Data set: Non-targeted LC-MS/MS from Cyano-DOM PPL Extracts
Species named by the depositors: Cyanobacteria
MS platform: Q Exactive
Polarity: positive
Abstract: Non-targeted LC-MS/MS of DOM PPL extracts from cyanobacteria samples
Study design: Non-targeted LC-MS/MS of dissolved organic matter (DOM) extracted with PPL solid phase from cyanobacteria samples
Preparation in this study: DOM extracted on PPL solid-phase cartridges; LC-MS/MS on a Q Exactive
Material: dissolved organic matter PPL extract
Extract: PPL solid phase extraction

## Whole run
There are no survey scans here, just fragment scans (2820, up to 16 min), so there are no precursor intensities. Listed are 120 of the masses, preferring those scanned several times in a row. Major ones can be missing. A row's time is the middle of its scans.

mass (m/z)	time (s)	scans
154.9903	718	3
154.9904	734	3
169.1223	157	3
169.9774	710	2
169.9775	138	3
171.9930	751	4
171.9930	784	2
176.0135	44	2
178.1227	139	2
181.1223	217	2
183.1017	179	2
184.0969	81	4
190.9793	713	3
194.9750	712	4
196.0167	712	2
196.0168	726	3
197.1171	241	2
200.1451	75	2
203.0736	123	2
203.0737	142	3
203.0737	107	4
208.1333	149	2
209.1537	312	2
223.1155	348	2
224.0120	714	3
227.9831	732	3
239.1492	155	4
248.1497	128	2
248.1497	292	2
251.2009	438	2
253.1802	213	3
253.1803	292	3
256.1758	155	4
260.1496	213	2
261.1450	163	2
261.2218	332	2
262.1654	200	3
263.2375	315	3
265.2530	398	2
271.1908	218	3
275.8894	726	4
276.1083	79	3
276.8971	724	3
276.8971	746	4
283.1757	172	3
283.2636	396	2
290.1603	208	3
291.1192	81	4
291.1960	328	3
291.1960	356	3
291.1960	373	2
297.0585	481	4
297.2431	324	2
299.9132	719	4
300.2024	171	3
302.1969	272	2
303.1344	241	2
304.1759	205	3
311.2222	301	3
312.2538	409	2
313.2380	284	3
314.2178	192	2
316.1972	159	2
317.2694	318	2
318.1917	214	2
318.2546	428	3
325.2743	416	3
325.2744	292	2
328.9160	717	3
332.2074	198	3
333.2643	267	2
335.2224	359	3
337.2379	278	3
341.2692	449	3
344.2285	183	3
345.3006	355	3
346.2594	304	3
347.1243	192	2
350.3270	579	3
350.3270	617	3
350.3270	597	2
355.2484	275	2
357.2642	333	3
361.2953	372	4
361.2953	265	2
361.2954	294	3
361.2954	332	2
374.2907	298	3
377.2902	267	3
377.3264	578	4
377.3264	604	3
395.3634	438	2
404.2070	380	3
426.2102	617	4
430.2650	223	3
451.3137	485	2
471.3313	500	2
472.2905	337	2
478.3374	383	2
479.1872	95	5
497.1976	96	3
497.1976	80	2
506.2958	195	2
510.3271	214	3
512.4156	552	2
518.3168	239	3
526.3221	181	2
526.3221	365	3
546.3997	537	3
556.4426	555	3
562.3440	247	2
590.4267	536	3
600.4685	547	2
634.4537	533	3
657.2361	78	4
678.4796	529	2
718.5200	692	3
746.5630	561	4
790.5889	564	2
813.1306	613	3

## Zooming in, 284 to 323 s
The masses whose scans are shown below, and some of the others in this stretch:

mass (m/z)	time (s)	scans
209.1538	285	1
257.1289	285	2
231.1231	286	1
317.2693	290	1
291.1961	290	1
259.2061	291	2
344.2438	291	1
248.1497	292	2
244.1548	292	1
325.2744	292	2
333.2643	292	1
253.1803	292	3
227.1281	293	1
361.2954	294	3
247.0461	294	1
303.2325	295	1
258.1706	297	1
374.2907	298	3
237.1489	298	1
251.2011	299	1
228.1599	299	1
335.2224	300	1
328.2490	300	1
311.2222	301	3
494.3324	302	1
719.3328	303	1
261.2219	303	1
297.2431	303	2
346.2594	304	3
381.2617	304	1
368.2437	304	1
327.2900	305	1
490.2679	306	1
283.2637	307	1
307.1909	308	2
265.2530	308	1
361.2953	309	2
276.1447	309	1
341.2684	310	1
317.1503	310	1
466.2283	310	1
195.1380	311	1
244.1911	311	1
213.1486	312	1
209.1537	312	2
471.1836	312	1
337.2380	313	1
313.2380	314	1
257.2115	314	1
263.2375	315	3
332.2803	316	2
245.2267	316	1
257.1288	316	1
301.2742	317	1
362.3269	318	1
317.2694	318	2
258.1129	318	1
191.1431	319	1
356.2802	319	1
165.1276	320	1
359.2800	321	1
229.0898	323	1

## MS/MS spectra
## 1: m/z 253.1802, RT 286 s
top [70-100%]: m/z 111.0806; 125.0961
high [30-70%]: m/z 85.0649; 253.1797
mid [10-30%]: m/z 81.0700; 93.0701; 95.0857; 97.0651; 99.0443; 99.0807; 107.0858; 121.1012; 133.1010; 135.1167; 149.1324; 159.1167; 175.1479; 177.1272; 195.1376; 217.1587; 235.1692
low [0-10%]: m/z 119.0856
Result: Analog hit: 1-methyl-4-(6-methylhept-5-en-2-yl)-2,3-dioxabicyclo[2.2.2]oct-5-ene | CC(C)=CCCC(C)C12C=CC(C)(CC1)OO2 | [M+H]+ | delta +15.9949 | +O. Likely C15H24O3, observed as [M+H]+. The formula is firmer than the structure.
Assigned peaks:
- 253.1797 precursor
- 235.1692 C15H23O2+ (loss of H2O)
- 217.1587 C15H21O+ (loss of 2 H2O)
- 195.1376 C12H19O2+ (loss of C3H6O)
- 177.1272 C12H17O+ (loss of C3H8O2)
- 175.1479 C13H19+ (loss of C2H6O3)
- 159.1167 C12H15+
- 149.1324 C11H17+
- 135.1167 C10H15+
- 133.1010 C10H13+
- 125.0961 C8H13O+
- 121.1012 C9H13+
- 119.0856 C9H11+
- 111.0806 C7H11O+
- 107.0858 C8H11+
- 99.0807 C6H11O+
- 97.0651 C6H9O+
- 95.0857 C7H11+
- 93.0701 C7H9+
- 85.0649 C5H9O+
- 81.0700 C6H9+

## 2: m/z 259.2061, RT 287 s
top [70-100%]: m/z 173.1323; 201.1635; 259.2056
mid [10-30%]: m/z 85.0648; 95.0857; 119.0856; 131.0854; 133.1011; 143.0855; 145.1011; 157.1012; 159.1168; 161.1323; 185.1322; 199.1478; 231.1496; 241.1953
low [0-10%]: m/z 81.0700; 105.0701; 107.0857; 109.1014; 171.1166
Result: Composition C18H27O+; not identified further.
Assigned peaks:
- 259.2056 precursor
- 241.1953 C18H25+ (loss of H2O)
- 201.1635 C15H21+ (loss of C3H6O)
- 199.1478 C15H19+ (loss of C3H8O)
- 185.1322 C14H17+ (loss of C4H10O)
- 173.1323 C13H17+ (loss of C5H10O)
- 171.1166 C13H15+ (loss of C5H12O)
- 161.1323 C12H17+ (loss of C6H10O)
- 159.1168 C12H15+
- 157.1012 C12H13+
- 145.1011 C11H13+
- 143.0855 C11H11+
- 133.1011 C10H13+
- 131.0854 C10H11+
- 119.0856 C9H11+
- 109.1014 C8H13+
- 107.0857 C8H11+
- 105.0701 C8H9+
- 95.0857 C7H11+
- 85.0648 C5H9O+
- 81.0700 C6H9+

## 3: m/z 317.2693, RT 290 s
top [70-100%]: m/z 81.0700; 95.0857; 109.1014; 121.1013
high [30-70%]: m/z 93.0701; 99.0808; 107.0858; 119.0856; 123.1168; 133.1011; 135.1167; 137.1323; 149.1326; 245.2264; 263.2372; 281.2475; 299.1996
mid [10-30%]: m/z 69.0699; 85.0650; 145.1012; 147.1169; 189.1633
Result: Likely formula C18H36O4 ([M+H]+, ion C18H37O4+).
Assigned peaks:
- 281.2475 C18H33O2+ (loss of 2 H2O)
- 263.2372 C18H31O+ (loss of 3 H2O)
- 245.2264 C18H29+
- 149.1326 C11H17+
- 147.1169 C11H15+
- 145.1012 C11H13+
- 137.1323 C10H17+
- 135.1167 C10H15+
- 133.1011 C10H13+
- 123.1168 C9H15+
- 121.1013 C9H13+
- 119.0856 C9H11+
- 109.1014 C8H13+
- 107.0858 C8H11+
- 99.0808 C6H11O+
- 95.0857 C7H11+
- 93.0701 C7H9+
- 85.0650 C5H9O+
- 81.0700 C6H9+
- 69.0699 C5H9+

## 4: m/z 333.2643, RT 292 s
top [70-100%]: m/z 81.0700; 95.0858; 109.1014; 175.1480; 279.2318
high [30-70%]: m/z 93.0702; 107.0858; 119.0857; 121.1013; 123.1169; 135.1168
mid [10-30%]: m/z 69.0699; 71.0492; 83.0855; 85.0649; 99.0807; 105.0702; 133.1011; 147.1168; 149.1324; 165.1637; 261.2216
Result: Composition C18H37O5+; not identified further. Likely class: Fatty Acyls.
Assigned peaks:
- 279.2318 C18H31O2+ (loss of 3 H2O)
- 261.2216 C18H29O+
- 175.1480 C13H19+
- 165.1637 C12H21+
- 149.1324 C11H17+
- 147.1168 C11H15+
- 135.1168 C10H15+
- 133.1011 C10H13+
- 123.1169 C9H15+
- 121.1013 C9H13+
- 119.0857 C9H11+
- 109.1014 C8H13+
- 107.0858 C8H11+
- 105.0702 C8H9+
- 99.0807 C6H11O+
- 95.0858 C7H11+
- 93.0702 C7H9+
- 85.0649 C5H9O+
- 83.0855 C6H11+
- 81.0700 C6H9+
- 71.0492 C4H7O+
- 69.0699 C5H9+

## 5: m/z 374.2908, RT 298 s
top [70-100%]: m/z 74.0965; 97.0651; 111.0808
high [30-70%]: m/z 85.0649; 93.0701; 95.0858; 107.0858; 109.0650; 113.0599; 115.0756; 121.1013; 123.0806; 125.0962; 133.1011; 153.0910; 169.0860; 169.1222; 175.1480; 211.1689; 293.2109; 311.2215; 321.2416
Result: Composition C20H40NO5+; not identified further. A better scan would help confirm this.
Assigned peaks:
- 321.2416 C20H33O3+ (loss of 2 H2O + NH3)
- 311.2215 C18H31O4+
- 293.2109 C18H29O3+
- 211.1689 C13H23O2+
- 175.1480 C13H19+
- 169.1222 C10H17O2+
- 169.0860 C9H13O3+
- 153.0910 C9H13O2+
- 133.1011 C10H13+
- 125.0962 C8H13O+
- 123.0806 C8H11O+
- 121.1013 C9H13+
- 115.0756 C6H11O2+
- 113.0599 C6H9O2+
- 111.0808 C7H11O+
- 109.0650 C7H9O+
- 107.0858 C8H11+
- 97.0651 C6H9O+
- 95.0858 C7H11+
- 93.0701 C7H9+
- 85.0649 C5H9O+

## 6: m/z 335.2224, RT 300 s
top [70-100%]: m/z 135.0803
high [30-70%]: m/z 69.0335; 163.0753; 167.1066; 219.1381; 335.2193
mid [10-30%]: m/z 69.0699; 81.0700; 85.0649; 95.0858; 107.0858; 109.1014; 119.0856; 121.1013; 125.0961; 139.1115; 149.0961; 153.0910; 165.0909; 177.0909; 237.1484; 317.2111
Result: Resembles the [M+H-H2O]+ spectrum of FA 18:3;O2 (m/z 293.2111); the precursor differs by +C2H2O. Ion formula C20H31O4+. The formula is firmer than the structure.
Assigned peaks:
- 335.2193 precursor
- 317.2111 C20H29O3+ (loss of H2O)
- 219.1381 C14H19O2+
- 177.0909 C11H13O2+
- 167.1066 C10H15O2+
- 165.0909 C10H13O2+
- 163.0753 C10H11O2+
- 153.0910 C9H13O2+
- 149.0961 C10H13O+
- 139.1115 C9H15O+
- 135.0803 C9H11O+
- 125.0961 C8H13O+
- 121.1013 C9H13+
- 119.0856 C9H11+
- 109.1014 C8H13+
- 107.0858 C8H11+
- 95.0858 C7H11+
- 85.0649 C5H9O+
- 81.0700 C6H9+
- 69.0699 C5H9+
- 69.0335 C4H5O+

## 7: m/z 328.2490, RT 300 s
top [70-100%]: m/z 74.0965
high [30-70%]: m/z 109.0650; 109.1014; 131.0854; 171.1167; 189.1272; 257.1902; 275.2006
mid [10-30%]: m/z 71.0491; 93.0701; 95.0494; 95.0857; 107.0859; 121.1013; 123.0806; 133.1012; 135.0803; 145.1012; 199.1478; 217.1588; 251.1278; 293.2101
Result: Composition C18H34NO4+; not identified further.
Assigned peaks:
- 275.2006 C18H27O2+ (loss of 2 H2O + NH3)
- 257.1902 C18H25O+
- 217.1588 C15H21O+
- 199.1478 C15H19+
- 171.1167 C13H15+
- 145.1012 C11H13+
- 135.0803 C9H11O+
- 133.1012 C10H13+
- 131.0854 C10H11+
- 123.0806 C8H11O+
- 121.1013 C9H13+
- 109.1014 C8H13+
- 109.0650 C7H9O+
- 107.0859 C8H11+
- 95.0857 C7H11+
- 95.0494 C6H7O+
- 93.0701 C7H9+
- 71.0491 C4H7O+

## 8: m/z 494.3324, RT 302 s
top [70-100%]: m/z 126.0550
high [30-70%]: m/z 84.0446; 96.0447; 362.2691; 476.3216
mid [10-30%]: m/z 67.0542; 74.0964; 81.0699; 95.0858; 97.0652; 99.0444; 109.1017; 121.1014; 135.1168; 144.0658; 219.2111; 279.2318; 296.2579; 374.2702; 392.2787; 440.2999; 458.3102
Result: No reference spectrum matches. Ranked ion formulas (unconfirmed): C24H48NO9+ 0.74. The first would be C24H47NO9 as [M+H]+. Under C24H48NO9+: fragments: 476.3216 C24H46NO8+, 458.3102 C24H44NO7+, 440.2999 C24H42NO6+, 392.2787 C23H38NO4+, 374.2702 C23H36NO3+, 362.2691 C22H36NO3+, 296.2579 C18H34NO2+, 219.2111 C16H27+, 144.0658 C6H10NO3+, 135.1168 C10H15+, 126.0550 C6H8NO2+, 121.1014 C9H13+, 109.1017 C8H13+, 99.0444 C5H7O2+, 97.0652 C6H9O+, 96.0447 C5H6NO+, 95.0858 C7H11+, 84.0446 C4H6NO+, 81.0699 C6H9+, 74.0964 C4H12N+, 67.0542 C5H7+. Losses from the precursor: H2O to 476.3216, 2 H2O to 458.3102, 3 H2O to 440.2999.

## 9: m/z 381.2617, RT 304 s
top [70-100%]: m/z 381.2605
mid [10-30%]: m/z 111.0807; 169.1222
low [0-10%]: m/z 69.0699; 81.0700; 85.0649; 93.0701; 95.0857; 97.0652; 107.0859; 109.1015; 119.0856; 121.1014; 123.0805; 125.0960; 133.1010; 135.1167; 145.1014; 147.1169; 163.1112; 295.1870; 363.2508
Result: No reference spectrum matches. Formula: undetermined. Losses from the precursor: H2O to 363.2508. Small ions: 169.1222 C10H17O2+, 147.1169 C11H15+, 145.1014 C11H13+, 135.1167 C10H15+, 133.1010 C10H13+, 125.0960 C8H13O+, 123.0805 C8H11O+, 121.1014 C9H13+, 119.0856 C9H11+, 111.0807 C7H11O+, 109.1015 C8H13+, 107.0859 C8H11+, 97.0652 C6H9O+, 95.0857 C7H11+, 93.0701 C7H9+, 85.0649 C5H9O+, 81.0700 C6H9+, 69.0699 C5H9+.

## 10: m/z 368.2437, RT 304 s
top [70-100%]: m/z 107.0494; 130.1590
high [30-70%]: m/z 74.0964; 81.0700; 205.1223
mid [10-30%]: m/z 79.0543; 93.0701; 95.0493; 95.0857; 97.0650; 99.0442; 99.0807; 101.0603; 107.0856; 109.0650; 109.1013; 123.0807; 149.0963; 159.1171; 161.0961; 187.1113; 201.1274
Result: Composition C20H34NO5+; not identified further.
Assigned peaks:
- 205.1223 C13H17O2+
- 201.1274 C14H17O+
- 187.1113 C13H15O+
- 161.0961 C11H13O+
- 159.1171 C12H15+
- 149.0963 C10H13O+
- 123.0807 C8H11O+
- 109.1013 C8H13+
- 109.0650 C7H9O+
- 107.0856 C8H11+
- 107.0494 C7H7O+
- 101.0603 C5H9O2+
- 99.0807 C6H11O+
- 99.0442 C5H7O2+
- 97.0650 C6H9O+
- 95.0857 C7H11+
- 95.0493 C6H7O+
- 93.0701 C7H9+
- 81.0700 C6H9+
- 79.0543 C6H7+

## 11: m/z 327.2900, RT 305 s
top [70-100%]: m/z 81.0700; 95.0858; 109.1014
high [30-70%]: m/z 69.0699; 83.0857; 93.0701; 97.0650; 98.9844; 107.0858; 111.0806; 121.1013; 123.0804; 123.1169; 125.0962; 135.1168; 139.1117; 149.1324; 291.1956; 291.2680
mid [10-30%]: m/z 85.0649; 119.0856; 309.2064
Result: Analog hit: FA 18:2;O | [M+H]+ | delta +30.0470 | +C2H6. Formula C20H38O3, [M+H]+. The scaffold is a hypothesis.
Assigned peaks:
- 291.2680 C20H35O+ (loss of 2 H2O)
- 149.1324 C11H17+
- 139.1117 C9H15O+
- 135.1168 C10H15+
- 125.0962 C8H13O+
- 123.1169 C9H15+
- 121.1013 C9H13+
- 119.0856 C9H11+
- 111.0806 C7H11O+
- 109.1014 C8H13+
- 107.0858 C8H11+
- 97.0650 C6H9O+
- 95.0858 C7H11+
- 93.0701 C7H9+
- 85.0649 C5H9O+
- 83.0857 C6H11+
- 81.0700 C6H9+
- 69.0699 C5H9+

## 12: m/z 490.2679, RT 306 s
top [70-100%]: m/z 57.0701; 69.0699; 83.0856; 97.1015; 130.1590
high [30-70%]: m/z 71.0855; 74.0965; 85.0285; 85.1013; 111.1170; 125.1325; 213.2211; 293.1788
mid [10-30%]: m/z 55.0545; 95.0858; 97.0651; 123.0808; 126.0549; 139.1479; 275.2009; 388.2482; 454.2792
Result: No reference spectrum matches. Formula: undetermined. Small ions: 139.1479 C10H19+, 130.1590 C8H20N+, 126.0549 C6H8NO2+, 125.1325 C9H17+, 123.0808 C8H11O+, 111.1170 C8H15+, 97.1015 C7H13+, 97.0651 C6H9O+, 95.0858 C7H11+, 85.1013 C6H13+, 85.0285 C4H5O2+, 83.0856 C6H11+, 74.0965 C4H12N+, 71.0855 C5H11+, 69.0699 C5H9+, 57.0701 C4H9+, 55.0545 C4H7+.

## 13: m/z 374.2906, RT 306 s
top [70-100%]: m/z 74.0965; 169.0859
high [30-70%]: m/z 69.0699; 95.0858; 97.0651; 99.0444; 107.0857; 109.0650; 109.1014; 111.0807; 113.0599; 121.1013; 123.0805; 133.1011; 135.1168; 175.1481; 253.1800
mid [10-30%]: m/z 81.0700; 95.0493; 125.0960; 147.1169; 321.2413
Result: Composition C20H40NO5+; not identified further.
Assigned peaks:
- 175.1481 C13H19+
- 169.0859 C9H13O3+
- 147.1169 C11H15+
- 135.1168 C10H15+
- 133.1011 C10H13+
- 125.0960 C8H13O+
- 123.0805 C8H11O+
- 121.1013 C9H13+
- 113.0599 C6H9O2+
- 111.0807 C7H11O+
- 109.1014 C8H13+
- 109.0650 C7H9O+
- 107.0857 C8H11+
- 99.0444 C5H7O2+
- 97.0651 C6H9O+
- 95.0858 C7H11+
- 95.0493 C6H7O+
- 81.0700 C6H9+
- 69.0699 C5H9+

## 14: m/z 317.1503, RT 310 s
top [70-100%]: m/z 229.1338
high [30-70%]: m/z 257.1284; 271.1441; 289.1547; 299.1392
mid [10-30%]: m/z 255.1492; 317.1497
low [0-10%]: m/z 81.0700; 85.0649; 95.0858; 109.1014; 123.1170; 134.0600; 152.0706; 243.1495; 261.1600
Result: Likely formula C17H20N2O4 ([M+H]+, ion C17H21N2O4+). Likely class: Tetrapyrroles and derivatives.
Candidates for C17H20N2O4 [M+H]+, with the chance of each:
- 0.11 CCC1=C(C)C(=O)NC1=Cc1[nH]c(C=O)c(CCC(=O)O)c1C (in silico)
- 0.05 CCC1=C(C)C(=Cc2[nH]c(C=O)c(CCC(=O)O)c2C)NC1=O (in silico)
- 0.84 other
Assigned peaks:
- 317.1497 precursor
- 299.1392 C17H19N2O3+ (loss of H2O)
- 289.1547 C16H21N2O3+ (loss of CO)
- 271.1441 C16H19N2O2+ (loss of CH2O2)
- 257.1284 C15H17N2O2+ (loss of C2H4O2)
- 255.1492 C16H19N2O+ (loss of CH2O3)
- 243.1495 C15H19N2O+ (loss of C2H2O3)
- 229.1338 C14H17N2O+ (loss of C3H4O3)
- 152.0706 C8H10NO2+
- 134.0600 C8H8NO+
- 109.1014 C8H13+
- 95.0858 C7H11+
- 85.0649 C5H9O+
- 81.0700 C6H9+

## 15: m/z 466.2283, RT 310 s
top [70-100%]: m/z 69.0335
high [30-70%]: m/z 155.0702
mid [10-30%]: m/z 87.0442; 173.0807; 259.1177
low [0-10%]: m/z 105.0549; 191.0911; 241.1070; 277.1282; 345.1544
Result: [M+NH4]+ of C20H32O11; best candidate, uncertain: CC(O)CC(=O)OC(C)CC(=O)OC(C)CC(=O)OC(C)CC(=O)OC(C)CC(=O)O. Likely class: Carboxylic acids and derivatives.
Candidates for C20H32O11 [M+NH4]+, with the chance of each:
- 0.68 CC(O)CC(=O)OC(C)CC(=O)OC(C)CC(=O)OC(C)CC(=O)OC(C)CC(=O)O
- 0.32 other
Assigned peaks:
- 277.1282 C12H21O7+
- 259.1177 C12H19O6+
- 241.1070 C12H17O5+
- 191.0911 C8H15O5+
- 173.0807 C8H13O4+
- 155.0702 C8H11O3+
- 105.0549 C4H9O3+
- 87.0442 C4H7O2+
- 69.0335 C4H5O+

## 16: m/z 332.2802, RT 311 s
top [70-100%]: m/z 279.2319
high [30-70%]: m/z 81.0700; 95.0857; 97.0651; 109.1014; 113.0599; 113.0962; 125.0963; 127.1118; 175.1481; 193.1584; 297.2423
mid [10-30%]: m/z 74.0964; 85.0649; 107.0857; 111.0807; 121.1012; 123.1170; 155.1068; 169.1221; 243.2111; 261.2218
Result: Composition C18H38NO4+; not identified further.
Assigned peaks:
- 297.2423 C18H33O3+ (loss of H2O + NH3)
- 279.2319 C18H31O2+ (loss of 2 H2O + NH3)
- 261.2218 C18H29O+
- 243.2111 C18H27+
- 175.1481 C13H19+
- 169.1221 C10H17O2+
- 155.1068 C9H15O2+
- 127.1118 C8H15O+
- 125.0963 C8H13O+
- 123.1170 C9H15+
- 121.1012 C9H13+
- 113.0962 C7H13O+
- 113.0599 C6H9O2+
- 111.0807 C7H11O+
- 109.1014 C8H13+
- 107.0857 C8H11+
- 97.0651 C6H9O+
- 95.0857 C7H11+
- 85.0649 C5H9O+
- 81.0700 C6H9+

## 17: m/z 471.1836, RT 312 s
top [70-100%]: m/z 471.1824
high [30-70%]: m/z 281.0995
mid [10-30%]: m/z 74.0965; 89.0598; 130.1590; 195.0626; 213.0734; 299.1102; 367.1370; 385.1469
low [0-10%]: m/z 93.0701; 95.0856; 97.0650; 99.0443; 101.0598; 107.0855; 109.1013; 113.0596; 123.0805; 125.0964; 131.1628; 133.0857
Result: Appears at about the same time as scan 15, and together they fit one molecule, C20H32O11, as [M+NH4]+ there and [M+Na]+ here. [M+Na]+ of C20H32O11; best candidate, uncertain: CC(O)CC(=O)OC(C)CC(=O)OC(C)CC(=O)OC(C)CC(=O)OC(C)CC(=O)O. Another ion of the same compound would help confirm this.
Assigned peaks:
- 471.1824 precursor
- 385.1469 C16H26NaO9+ (loss of C4H6O2)
- 367.1370 C16H24NaO8+
- 299.1102 C12H20NaO7+
- 281.0995 C12H18NaO6+
- 213.0734 C8H14NaO5+
- 195.0626 C8H12NaO4+
- 133.0857 C6H13O3+
- 125.0964 C8H13O+
- 123.0805 C8H11O+
- 113.0596 C6H9O2+
- 109.1013 C8H13+
- 107.0855 C8H11+
- 101.0598 C5H9O2+
- 99.0443 C5H7O2+
- 97.0650 C6H9O+
- 95.0856 C7H11+
- 93.0701 C7H9+
- 89.0598 C4H9O2+

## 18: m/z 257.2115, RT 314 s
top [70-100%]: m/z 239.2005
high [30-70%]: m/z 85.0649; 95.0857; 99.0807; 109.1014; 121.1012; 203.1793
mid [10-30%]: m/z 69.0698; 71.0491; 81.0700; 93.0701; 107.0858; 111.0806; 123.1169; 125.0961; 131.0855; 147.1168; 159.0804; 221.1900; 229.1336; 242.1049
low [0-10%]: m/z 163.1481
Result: Composition C15H29O3+; not identified further.
Assigned peaks:
- 239.2005 C15H27O2+ (loss of H2O)
- 221.1900 C15H25O+ (loss of 2 H2O)
- 203.1793 C15H23+ (loss of 3 H2O)
- 163.1481 C12H19+
- 131.0855 C10H11+
- 125.0961 C8H13O+
- 123.1169 C9H15+
- 121.1012 C9H13+
- 111.0806 C7H11O+
- 109.1014 C8H13+
- 107.0858 C8H11+
- 99.0807 C6H11O+
- 95.0857 C7H11+
- 93.0701 C7H9+
- 85.0649 C5H9O+
- 81.0700 C6H9+
- 71.0491 C4H7O+
- 69.0698 C5H9+

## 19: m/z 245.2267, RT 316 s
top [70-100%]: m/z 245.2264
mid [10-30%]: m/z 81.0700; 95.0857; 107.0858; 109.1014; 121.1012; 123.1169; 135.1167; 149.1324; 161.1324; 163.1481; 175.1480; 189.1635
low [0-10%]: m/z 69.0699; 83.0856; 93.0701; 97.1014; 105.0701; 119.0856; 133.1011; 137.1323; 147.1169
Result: Composition C18H29+; not identified further.
Assigned peaks:
- 245.2264 precursor
- 189.1635 C14H21+ (loss of C4H8)
- 175.1480 C13H19+ (loss of C5H10)
- 163.1481 C12H19+ (loss of C6H10)
- 161.1324 C12H17+ (loss of C6H12)
- 149.1324 C11H17+ (loss of C7H12)
- 147.1169 C11H15+ (loss of C7H14)
- 137.1323 C10H17+
- 135.1167 C10H15+
- 133.1011 C10H13+
- 123.1169 C9H15+
- 121.1012 C9H13+
- 119.0856 C9H11+
- 109.1014 C8H13+
- 107.0858 C8H11+
- 105.0701 C8H9+
- 97.1014 C7H13+
- 95.0857 C7H11+
- 93.0701 C7H9+
- 83.0856 C6H11+
- 81.0700 C6H9+
- 69.0699 C5H9+

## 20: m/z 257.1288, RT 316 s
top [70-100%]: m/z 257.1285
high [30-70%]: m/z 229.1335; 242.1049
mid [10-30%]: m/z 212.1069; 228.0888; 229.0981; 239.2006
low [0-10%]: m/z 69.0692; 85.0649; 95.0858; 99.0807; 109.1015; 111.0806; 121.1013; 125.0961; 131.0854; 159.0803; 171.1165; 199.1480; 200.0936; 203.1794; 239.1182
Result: Composition C15H17N2O2+; not identified further.
Assigned peaks:
- 257.1285 precursor
- 242.1049 C14H14N2O2+•
- 239.1182 C15H15N2O+ (loss of H2O)
- 229.1335 C14H17N2O+ (loss of CO)
- 229.0981 C13H13N2O2+ (loss of C2H4)
- 228.0888 C13H12N2O2+•
- 212.1069 C14H14NO+ (loss of CH3NO)
- 200.0936 C12H12N2O+•
- 171.1165 C13H15+ (loss of C2H2N2O2)
- 159.0803 C11H11O+ (loss of C4H6N2O)
- 131.0854 C10H11+
- 125.0961 C8H13O+
- 121.1013 C9H13+
- 111.0806 C7H11O+
- 109.1015 C8H13+
- 99.0807 C6H11O+
- 95.0858 C7H11+
- 85.0649 C5H9O+
- 69.0692 C5H9+

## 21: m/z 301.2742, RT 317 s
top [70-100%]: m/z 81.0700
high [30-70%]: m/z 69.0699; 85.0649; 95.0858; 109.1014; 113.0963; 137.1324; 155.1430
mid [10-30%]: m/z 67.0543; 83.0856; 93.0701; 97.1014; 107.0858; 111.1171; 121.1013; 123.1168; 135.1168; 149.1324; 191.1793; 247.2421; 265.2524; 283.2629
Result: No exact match. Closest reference: FA 18:1 ([M+H]+ 283.2632), shifted by +18.0106 (+H2O). That gives C18H37O3+. Suggests water added: a hydrated form, or a less dehydrated ion of the same compound. Treat the relationship as a lead only.
Assigned peaks:
- 283.2629 C18H35O2+ (loss of H2O)
- 265.2524 C18H33O+ (loss of 2 H2O)
- 247.2421 C18H31+ (loss of 3 H2O)
- 155.1430 C10H19O+
- 149.1324 C11H17+
- 137.1324 C10H17+
- 135.1168 C10H15+
- 123.1168 C9H15+
- 121.1013 C9H13+
- 113.0963 C7H13O+
- 111.1171 C8H15+
- 109.1014 C8H13+
- 107.0858 C8H11+
- 97.1014 C7H13+
- 95.0858 C7H11+
- 93.0701 C7H9+
- 85.0649 C5H9O+
- 83.0856 C6H11+
- 81.0700 C6H9+
- 69.0699 C5H9+
- 67.0543 C5H7+

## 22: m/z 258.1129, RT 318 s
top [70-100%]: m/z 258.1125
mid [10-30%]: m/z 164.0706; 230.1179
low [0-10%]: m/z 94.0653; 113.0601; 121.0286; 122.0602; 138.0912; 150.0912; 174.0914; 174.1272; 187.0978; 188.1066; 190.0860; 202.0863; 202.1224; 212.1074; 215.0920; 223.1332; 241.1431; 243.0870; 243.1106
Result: Composition C15H16NO3+; not identified further.
Assigned peaks:
- 258.1125 precursor
- 230.1179 C14H16NO2+ (loss of CO)
- 212.1074 C14H14NO+ (loss of CH2O2)
- 202.1224 C13H16NO+ (loss of C2O2)
- 202.0863 C12H12NO2+ (loss of C3H4O)
- 190.0860 C11H12NO2+ (loss of C4H4O)
- 188.1066 C12H14NO+ (loss of C3H2O2)
- 174.1272 C12H16N+ (loss of C3O3)
- 174.0914 C11H12NO+ (loss of C4H4O2)
- 164.0706 C9H10NO2+ (loss of C6H6O)
- 150.0912 C9H12NO+
- 138.0912 C8H12NO+
- 122.0602 C7H8NO+
- 121.0286 C7H5O2+
- 113.0601 C6H9O2+
- 94.0653 C6H8N+

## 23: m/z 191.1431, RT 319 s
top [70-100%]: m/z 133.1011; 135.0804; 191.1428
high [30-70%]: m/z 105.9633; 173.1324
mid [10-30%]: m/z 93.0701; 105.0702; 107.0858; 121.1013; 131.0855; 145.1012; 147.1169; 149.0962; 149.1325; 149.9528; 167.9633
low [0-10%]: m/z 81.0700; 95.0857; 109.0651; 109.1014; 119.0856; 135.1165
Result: Composition C13H19O+; not identified further.
Assigned peaks:
- 191.1428 precursor
- 173.1324 C13H17+ (loss of H2O)
- 149.1325 C11H17+ (loss of C2H2O)
- 149.0962 C10H13O+ (loss of C3H6)
- 147.1169 C11H15+ (loss of C2H4O)
- 145.1012 C11H13+ (loss of C2H6O)
- 135.1165 C10H15+ (loss of C3H4O)
- 135.0804 C9H11O+ (loss of C4H8)
- 133.1011 C10H13+ (loss of C3H6O)
- 131.0855 C10H11+ (loss of C3H8O)
- 121.1013 C9H13+ (loss of C4H6O)
- 119.0856 C9H11+ (loss of C4H8O)
- 109.1014 C8H13+ (loss of C5H6O)
- 109.0651 C7H9O+ (loss of C6H10)
- 107.0858 C8H11+ (loss of C5H8O)
- 105.0702 C8H9+ (loss of C5H10O)
- 95.0857 C7H11+ (loss of C6H8O)
- 93.0701 C7H9+ (loss of C6H10O)
- 81.0700 C6H9+

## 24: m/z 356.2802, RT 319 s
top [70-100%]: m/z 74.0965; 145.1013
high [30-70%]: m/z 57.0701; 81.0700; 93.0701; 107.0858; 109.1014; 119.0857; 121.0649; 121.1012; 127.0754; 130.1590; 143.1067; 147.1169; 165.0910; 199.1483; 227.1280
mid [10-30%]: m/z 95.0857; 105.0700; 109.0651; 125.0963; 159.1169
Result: Tentative composition C20H38NO4+.
Assigned peaks:
- 227.1280 C12H19O4+
- 165.0910 C10H13O2+
- 159.1169 C12H15+
- 147.1169 C11H15+
- 145.1013 C11H13+
- 143.1067 C8H15O2+
- 130.1590 C8H20N+
- 127.0754 C7H11O2+
- 125.0963 C8H13O+
- 121.1012 C9H13+
- 121.0649 C8H9O+
- 119.0857 C9H11+
- 109.1014 C8H13+
- 109.0651 C7H9O+
- 107.0858 C8H11+
- 105.0700 C8H9+
- 95.0857 C7H11+
- 93.0701 C7H9+
- 81.0700 C6H9+
- 74.0965 C4H12N+
- 57.0701 C4H9+

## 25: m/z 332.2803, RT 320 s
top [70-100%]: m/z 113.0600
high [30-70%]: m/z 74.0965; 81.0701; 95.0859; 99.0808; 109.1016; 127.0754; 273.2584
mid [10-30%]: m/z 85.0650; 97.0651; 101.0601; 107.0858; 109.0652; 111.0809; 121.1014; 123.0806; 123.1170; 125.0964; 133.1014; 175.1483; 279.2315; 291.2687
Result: Tentative composition C18H38NO4+.
Assigned peaks:
- 279.2315 C18H31O2+ (loss of 2 H2O + NH3)
- 175.1483 C13H19+
- 133.1014 C10H13+
- 127.0754 C7H11O2+
- 125.0964 C8H13O+
- 123.1170 C9H15+
- 123.0806 C8H11O+
- 121.1014 C9H13+
- 113.0600 C6H9O2+
- 111.0809 C7H11O+
- 109.1016 C8H13+
- 109.0652 C7H9O+
- 107.0858 C8H11+
- 101.0601 C5H9O2+
- 99.0808 C6H11O+
- 97.0651 C6H9O+
- 95.0859 C7H11+
- 85.0650 C5H9O+
- 81.0701 C6H9+

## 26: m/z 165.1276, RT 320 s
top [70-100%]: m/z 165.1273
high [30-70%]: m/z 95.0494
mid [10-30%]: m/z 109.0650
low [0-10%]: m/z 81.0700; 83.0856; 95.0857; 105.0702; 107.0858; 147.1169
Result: Level 3: related to the [M+H]+ ion of Cashmeran, CC1C(C)(C)C2=C(C(=O)CCC2)C1(C)C, with -C3H6 (-42.0470 Da). So [M+H]+ of C11H16O. The scaffold is a hypothesis.
Assigned peaks:
- 165.1273 precursor
- 147.1169 C11H15+ (loss of H2O)
- 109.0650 C7H9O+ (loss of C4H8)
- 107.0858 C8H11+ (loss of C3H6O)
- 105.0702 C8H9+ (loss of C3H8O)
- 95.0857 C7H11+ (loss of C4H6O)
- 95.0494 C6H7O+ (loss of C5H10)
- 81.0700 C6H9+ (loss of C5H8O)

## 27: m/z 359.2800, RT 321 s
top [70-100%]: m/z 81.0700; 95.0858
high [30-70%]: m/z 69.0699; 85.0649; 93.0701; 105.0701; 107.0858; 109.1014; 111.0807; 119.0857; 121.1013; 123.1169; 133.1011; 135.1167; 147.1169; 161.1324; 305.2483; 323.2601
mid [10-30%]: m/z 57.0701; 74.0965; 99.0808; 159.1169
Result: Likely formula C20H38O5 ([M+H]+, ion C20H39O5+). Likely class: Prenol lipids.
Assigned peaks:
- 305.2483 C20H33O2+ (loss of 3 H2O)
- 161.1324 C12H17+
- 159.1169 C12H15+
- 147.1169 C11H15+
- 135.1167 C10H15+
- 133.1011 C10H13+
- 123.1169 C9H15+
- 121.1013 C9H13+
- 119.0857 C9H11+
- 111.0807 C7H11O+
- 109.1014 C8H13+
- 107.0858 C8H11+
- 105.0701 C8H9+
- 99.0808 C6H11O+
- 95.0858 C7H11+
- 93.0701 C7H9+
- 85.0649 C5H9O+
- 81.0700 C6H9+
- 69.0699 C5H9+
- 57.0701 C4H9+

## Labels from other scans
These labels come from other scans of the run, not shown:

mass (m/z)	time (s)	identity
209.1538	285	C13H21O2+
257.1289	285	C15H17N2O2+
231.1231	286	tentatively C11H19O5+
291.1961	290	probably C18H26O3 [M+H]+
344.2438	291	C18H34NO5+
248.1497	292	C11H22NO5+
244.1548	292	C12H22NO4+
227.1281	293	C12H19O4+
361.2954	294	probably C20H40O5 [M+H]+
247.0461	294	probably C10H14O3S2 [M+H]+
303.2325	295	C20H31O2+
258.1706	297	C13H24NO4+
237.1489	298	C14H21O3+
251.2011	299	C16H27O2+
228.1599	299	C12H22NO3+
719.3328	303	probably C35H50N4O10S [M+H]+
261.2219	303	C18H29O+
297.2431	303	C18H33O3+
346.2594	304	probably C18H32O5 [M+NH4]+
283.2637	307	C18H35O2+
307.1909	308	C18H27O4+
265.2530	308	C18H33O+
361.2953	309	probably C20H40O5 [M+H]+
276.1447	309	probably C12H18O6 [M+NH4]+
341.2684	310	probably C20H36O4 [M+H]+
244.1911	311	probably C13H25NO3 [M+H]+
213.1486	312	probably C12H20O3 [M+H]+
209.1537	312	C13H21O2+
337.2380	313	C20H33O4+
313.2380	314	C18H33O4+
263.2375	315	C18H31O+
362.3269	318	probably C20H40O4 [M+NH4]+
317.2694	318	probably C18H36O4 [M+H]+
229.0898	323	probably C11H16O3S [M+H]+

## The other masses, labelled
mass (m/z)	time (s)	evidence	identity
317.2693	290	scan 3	probably C18H36O4 [M+H]+
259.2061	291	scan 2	C18H27O+
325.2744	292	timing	probably [M+H-2H2O]+ of the molecule that gives 361.2954 (C20H40O5)
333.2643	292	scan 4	C18H37O5+
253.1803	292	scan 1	probably C15H24O3 [M+H]+
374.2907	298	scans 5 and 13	probably C20H40NO5+
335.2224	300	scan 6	C20H31O4+
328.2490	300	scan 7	C18H34NO4+
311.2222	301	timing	probably [M+H-H2O]+ of the molecule that gives 346.2594 (C18H32O5)
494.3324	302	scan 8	unassigned
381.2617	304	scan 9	unassigned
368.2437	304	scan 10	C20H34NO5+
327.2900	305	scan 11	probably C20H38O3 [M+H]+
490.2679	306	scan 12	unassigned
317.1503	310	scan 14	probably C17H20N2O4 [M+H]+
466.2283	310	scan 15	tentatively CC(O)CC(=O)OC(C)CC(=O)OC(C)CC(=O)OC(C)CC(=O)OC(C)CC(=O)O, C20H32O11 [M+NH4]+
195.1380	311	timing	probably [M+H-H2O]+ of the molecule that gives 213.1486 (C12H20O3)
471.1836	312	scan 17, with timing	probably [M+Na]+ of the molecule that gives 466.2283 (C20H32O11)
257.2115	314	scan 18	C15H29O3+
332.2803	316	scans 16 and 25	C18H38NO4+
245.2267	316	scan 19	C18H29+
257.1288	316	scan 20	C15H17N2O2+
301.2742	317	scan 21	C18H37O3+
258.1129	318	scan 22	C15H16NO3+
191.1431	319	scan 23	C13H19O+
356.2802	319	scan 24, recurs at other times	tentatively C20H38NO4+ (perhaps background, or a peak's tail)
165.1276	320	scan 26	probably C11H16O [M+H]+
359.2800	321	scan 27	probably C20H38O5 [M+H]+

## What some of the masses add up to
- At 294 s, 2 masses probably come from one molecule, C20H40O5: 361.2954 [M+H]+ and 325.2744 [M+H-2H2O]+.
- At 304 s, 2 masses probably come from one molecule, C18H32O5: 346.2594 [M+NH4]+ and 311.2222 [M+H-H2O]+.
- At 310 s, 2 masses probably come from one molecule, tentatively CC(O)CC(=O)OC(C)CC(=O)OC(C)CC(=O)OC(C)CC(=O)OC(C)CC(=O)O (C20H32O11): 466.2283 [M+NH4]+ and 471.1836 [M+Na]+.
- At 312 s, 2 masses probably come from one molecule, C12H20O3: 213.1486 [M+H]+ and 195.1380 [M+H-H2O]+.